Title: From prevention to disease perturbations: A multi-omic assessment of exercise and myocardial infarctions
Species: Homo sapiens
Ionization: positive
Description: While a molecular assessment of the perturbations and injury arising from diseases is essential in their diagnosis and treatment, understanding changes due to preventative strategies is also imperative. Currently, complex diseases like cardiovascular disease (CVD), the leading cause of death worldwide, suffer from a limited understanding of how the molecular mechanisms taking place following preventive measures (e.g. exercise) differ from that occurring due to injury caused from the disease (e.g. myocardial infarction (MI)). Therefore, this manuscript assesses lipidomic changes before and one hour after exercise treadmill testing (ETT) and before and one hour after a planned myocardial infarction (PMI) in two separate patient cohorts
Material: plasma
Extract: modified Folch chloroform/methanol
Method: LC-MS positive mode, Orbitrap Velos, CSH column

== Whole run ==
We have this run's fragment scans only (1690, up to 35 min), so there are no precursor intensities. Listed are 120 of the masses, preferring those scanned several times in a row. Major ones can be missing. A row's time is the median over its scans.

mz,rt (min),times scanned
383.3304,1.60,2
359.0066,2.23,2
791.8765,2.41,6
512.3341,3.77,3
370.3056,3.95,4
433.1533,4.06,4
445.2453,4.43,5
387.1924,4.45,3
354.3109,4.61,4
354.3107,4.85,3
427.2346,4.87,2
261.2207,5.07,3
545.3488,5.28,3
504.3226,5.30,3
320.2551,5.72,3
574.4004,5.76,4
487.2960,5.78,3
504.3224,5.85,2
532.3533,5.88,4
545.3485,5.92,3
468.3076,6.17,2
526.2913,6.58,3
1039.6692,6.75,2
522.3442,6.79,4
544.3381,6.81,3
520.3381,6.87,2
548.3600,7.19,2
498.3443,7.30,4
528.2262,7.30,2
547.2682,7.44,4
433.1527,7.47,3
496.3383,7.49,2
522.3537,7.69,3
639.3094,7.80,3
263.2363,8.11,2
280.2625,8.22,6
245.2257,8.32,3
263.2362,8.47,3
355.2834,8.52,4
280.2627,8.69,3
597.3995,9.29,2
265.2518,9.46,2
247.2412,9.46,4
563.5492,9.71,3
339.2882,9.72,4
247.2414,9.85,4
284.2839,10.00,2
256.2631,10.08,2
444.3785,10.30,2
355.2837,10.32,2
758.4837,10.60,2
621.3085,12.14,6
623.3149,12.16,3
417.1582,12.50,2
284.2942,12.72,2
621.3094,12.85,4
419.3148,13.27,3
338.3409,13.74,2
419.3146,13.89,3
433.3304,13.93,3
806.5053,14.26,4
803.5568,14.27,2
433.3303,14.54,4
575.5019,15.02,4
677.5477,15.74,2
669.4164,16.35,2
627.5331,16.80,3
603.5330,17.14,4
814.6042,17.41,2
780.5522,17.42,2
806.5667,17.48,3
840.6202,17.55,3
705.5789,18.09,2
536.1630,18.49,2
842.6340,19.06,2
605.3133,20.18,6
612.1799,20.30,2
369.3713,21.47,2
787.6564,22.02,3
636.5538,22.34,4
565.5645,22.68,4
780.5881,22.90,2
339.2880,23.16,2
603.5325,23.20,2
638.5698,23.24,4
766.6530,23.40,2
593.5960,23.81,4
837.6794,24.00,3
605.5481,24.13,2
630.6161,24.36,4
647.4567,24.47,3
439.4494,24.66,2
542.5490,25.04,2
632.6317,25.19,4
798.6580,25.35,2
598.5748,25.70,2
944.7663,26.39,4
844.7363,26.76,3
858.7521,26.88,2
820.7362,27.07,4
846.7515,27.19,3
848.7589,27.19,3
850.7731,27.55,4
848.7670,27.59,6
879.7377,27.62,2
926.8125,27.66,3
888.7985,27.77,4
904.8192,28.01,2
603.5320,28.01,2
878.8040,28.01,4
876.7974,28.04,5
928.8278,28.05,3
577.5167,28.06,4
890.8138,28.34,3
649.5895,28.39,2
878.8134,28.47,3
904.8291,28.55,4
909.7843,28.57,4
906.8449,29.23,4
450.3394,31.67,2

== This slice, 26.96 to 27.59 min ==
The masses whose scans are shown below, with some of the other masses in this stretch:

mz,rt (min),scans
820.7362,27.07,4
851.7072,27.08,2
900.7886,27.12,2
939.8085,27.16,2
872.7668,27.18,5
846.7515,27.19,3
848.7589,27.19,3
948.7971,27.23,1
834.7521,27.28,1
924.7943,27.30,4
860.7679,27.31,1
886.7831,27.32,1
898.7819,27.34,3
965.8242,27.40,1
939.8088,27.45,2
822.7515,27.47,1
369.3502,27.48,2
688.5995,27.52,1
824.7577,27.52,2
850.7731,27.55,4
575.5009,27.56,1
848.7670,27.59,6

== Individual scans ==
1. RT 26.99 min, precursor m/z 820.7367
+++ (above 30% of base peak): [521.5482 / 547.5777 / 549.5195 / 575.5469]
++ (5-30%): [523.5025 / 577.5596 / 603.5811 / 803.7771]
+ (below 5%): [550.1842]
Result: Best ion formula, uncertain: C51H98NO6+.

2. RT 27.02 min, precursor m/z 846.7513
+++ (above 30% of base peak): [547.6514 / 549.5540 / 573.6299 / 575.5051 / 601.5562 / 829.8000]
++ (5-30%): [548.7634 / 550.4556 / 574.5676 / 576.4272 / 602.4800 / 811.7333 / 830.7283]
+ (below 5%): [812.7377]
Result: Composition C53H100NO6+; not identified further.

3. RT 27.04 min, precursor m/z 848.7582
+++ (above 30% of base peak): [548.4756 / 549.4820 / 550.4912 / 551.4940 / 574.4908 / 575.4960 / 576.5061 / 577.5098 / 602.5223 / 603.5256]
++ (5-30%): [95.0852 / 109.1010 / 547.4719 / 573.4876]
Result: Composition C53H100NO6+; not identified further. The selected precursor is its M+2 isotope peak.

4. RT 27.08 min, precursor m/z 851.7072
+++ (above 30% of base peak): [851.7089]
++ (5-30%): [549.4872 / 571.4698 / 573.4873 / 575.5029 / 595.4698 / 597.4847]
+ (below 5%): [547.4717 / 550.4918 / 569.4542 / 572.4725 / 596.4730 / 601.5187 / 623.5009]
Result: Ion C53H96NaO6+, likely [M+Na]+ of C53H96O6; structure open. Likely class: Glycerolipids.
Assigned peaks: 547.4717 C35H63O4+; 549.4872 C35H65O4+; 573.4873 C37H65O4+; 575.5029 C37H67O4+; 595.4698 C37H64NaO4+; 601.5187 C39H69O4+; 623.5009 C39H68NaO4+; 851.7089 C53H96NaO6+ precursor

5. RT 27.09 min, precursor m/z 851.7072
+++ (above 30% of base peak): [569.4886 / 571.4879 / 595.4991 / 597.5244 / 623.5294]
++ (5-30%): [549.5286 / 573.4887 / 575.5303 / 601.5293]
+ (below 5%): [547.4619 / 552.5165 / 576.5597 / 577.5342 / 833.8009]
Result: Composition C53H96NaO6+; not identified further. This scan alone may not settle the call.

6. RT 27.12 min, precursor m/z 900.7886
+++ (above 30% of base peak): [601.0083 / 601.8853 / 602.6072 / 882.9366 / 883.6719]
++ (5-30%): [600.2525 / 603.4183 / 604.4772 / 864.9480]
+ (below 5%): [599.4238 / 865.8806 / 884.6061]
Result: Best ion formula, uncertain: C57H104NO6+. The selected precursor is its M+2 isotope peak.

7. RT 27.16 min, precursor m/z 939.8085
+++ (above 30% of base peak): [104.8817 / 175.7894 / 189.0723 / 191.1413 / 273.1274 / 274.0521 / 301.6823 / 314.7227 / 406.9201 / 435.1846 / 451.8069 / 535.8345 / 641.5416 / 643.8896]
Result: Best ion formula, uncertain: C59H107N2O6+. Another ion of the same compound would help confirm this.

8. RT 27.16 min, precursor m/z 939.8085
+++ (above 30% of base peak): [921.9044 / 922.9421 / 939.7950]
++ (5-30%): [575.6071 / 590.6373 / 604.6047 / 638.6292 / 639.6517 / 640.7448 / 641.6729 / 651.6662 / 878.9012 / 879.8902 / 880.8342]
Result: Best ion formula, uncertain: C59H107N2O6+. Another ion of the same compound would help confirm this.

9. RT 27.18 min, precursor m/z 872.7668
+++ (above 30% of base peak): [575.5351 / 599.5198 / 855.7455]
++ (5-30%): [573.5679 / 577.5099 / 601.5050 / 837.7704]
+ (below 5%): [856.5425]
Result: Best ion formula, uncertain: C55H102NO6+.

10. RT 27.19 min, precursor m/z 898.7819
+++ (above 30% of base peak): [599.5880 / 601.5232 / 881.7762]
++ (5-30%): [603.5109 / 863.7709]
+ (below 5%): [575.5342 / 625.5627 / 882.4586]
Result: Best ion formula, uncertain: C57H104NO6+.

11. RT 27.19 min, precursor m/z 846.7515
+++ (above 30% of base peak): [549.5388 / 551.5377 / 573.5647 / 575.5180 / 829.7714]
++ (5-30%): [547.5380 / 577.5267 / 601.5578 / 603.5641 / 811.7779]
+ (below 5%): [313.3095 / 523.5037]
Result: Best ion formula, uncertain: C53H100NO6+. This scan alone may not settle the call. Some main peaks are unassigned, so the spectrum may be mixed.

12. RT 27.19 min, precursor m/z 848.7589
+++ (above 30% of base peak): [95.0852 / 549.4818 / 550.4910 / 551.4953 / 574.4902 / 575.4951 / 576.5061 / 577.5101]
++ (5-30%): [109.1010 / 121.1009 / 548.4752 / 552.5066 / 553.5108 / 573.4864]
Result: Best ion formula, uncertain: C53H100NO6+. The selected precursor is its M+2 isotope peak.

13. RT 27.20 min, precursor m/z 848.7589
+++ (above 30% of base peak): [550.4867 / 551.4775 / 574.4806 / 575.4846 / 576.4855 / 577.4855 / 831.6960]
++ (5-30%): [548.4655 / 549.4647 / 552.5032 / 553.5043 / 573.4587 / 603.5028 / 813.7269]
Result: Composition C53H100NO6+; not identified further. The selected precursor is its M+2 isotope peak.

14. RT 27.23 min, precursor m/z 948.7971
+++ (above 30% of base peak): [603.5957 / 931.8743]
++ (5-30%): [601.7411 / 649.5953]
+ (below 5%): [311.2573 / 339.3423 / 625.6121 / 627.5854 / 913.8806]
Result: Best ion formula, uncertain: C61H106NO6+. This scan alone may not settle the call.
Assigned peaks: 627.5854 C46H75+

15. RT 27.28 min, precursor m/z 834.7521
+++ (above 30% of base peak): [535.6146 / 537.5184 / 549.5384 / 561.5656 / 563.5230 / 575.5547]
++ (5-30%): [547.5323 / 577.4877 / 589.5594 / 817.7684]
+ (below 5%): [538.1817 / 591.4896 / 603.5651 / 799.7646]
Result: Composition C52H100NO6+; not identified further. This scan alone may not settle the call.

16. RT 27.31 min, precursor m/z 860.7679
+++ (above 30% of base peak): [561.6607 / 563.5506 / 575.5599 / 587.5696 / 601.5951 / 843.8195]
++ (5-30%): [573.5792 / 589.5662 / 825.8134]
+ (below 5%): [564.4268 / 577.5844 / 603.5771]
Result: Best ion formula, uncertain: C54H102NO6+.

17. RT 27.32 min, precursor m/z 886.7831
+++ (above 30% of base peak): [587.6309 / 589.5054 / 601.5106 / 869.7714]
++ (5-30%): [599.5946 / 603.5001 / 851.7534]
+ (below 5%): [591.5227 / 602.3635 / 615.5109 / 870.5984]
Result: Composition C56H104NO6+; not identified further.

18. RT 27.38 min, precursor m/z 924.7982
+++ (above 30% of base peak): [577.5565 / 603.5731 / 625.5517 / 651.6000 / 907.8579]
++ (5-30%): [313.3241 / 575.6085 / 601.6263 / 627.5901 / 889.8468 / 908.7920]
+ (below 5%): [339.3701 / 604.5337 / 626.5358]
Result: Best ion formula, uncertain: C59H106NO6+.

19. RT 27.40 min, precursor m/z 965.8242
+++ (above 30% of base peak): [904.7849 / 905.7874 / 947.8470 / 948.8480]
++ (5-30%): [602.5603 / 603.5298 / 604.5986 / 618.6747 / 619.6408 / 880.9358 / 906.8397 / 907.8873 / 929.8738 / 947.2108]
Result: Best ion formula, uncertain: C61H109N2O6+. Another ion of the same compound would help confirm this.

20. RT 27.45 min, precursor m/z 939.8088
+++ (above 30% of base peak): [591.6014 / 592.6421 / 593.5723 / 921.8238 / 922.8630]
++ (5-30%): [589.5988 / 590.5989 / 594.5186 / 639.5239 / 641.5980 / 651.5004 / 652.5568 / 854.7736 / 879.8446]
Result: Best ion formula, uncertain: C59H107N2O6+. Another ion of the same compound would help confirm this.

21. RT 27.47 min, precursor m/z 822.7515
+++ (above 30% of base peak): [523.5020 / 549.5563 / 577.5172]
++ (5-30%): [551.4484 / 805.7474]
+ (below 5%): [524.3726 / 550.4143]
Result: Best ion formula, uncertain: C51H100NO6+.

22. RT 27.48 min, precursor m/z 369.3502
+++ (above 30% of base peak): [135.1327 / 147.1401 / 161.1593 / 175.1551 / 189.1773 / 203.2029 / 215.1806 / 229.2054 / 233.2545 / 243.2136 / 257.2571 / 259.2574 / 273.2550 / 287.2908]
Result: Composition C27H45+; not identified further. This scan alone may not settle the call. Some main peaks are unassigned, so the spectrum may be mixed.

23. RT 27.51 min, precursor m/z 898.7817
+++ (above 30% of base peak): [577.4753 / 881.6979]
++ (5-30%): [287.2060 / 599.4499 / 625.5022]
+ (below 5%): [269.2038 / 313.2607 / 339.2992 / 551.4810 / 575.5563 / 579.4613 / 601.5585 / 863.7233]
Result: Composition C57H104NO6+; not identified further. This scan alone may not settle the call.

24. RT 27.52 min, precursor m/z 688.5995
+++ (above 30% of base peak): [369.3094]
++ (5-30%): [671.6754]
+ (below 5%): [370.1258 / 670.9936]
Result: Best ion formula, uncertain: C47H78NO2+. This scan alone may not settle the call. Some main peaks are unassigned, so the spectrum may be mixed.

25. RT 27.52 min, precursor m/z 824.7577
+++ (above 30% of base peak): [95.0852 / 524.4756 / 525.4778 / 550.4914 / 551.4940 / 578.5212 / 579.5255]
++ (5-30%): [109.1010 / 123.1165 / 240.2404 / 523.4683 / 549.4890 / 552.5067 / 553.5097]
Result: Best ion formula, uncertain: C51H100NO6+. The selected precursor is its M+2 isotope peak.

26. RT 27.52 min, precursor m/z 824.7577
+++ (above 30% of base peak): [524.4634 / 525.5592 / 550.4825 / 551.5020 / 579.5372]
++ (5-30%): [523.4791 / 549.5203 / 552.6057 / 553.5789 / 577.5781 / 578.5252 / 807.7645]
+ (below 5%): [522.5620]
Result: Best ion formula, uncertain: C51H100NO6+. The selected precursor is its M+2 isotope peak.

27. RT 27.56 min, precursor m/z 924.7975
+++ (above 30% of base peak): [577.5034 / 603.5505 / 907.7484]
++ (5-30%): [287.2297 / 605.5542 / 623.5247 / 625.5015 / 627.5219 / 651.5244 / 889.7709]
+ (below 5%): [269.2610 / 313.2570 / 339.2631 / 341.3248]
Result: Best ion formula, uncertain: C59H106NO6+. Likely class: Glycerolipids. This scan alone may not settle the call.
Assigned peaks: 577.5034 C36H67NO4+•; 603.5505 C43H71O+; 623.5247 C38H71O6+; 627.5219 C40H69NO4+•

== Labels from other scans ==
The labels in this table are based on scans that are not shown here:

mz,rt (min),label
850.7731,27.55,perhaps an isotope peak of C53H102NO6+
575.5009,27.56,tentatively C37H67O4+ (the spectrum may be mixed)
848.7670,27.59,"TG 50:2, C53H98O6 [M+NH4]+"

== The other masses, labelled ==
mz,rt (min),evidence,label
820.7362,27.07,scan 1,tentatively C51H98NO6+
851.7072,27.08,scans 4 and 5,probably C53H96O6 [M+Na]+
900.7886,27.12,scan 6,perhaps an isotope peak of C57H104NO6+
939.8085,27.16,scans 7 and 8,tentatively C59H107N2O6+
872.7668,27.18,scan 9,tentatively C55H102NO6+
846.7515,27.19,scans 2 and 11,probably C53H100NO6+
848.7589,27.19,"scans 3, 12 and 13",perhaps an isotope peak of C53H100NO6+
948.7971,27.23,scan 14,tentatively C61H106NO6+
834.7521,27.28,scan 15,probably C52H100NO6+
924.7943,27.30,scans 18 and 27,tentatively C59H106NO6+
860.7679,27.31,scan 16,tentatively C54H102NO6+
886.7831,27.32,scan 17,probably C56H104NO6+
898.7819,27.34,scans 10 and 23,tentatively C57H104NO6+
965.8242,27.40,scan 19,tentatively C61H109N2O6+
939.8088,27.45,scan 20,tentatively C59H107N2O6+
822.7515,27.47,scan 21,tentatively C51H100NO6+
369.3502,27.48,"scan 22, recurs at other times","probably C27H45+ (the spectrum may be mixed) (perhaps background, or a peak's tail)"
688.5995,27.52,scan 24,tentatively C47H78NO2+ (the spectrum may be mixed)
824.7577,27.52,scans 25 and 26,perhaps an isotope peak of C51H100NO6+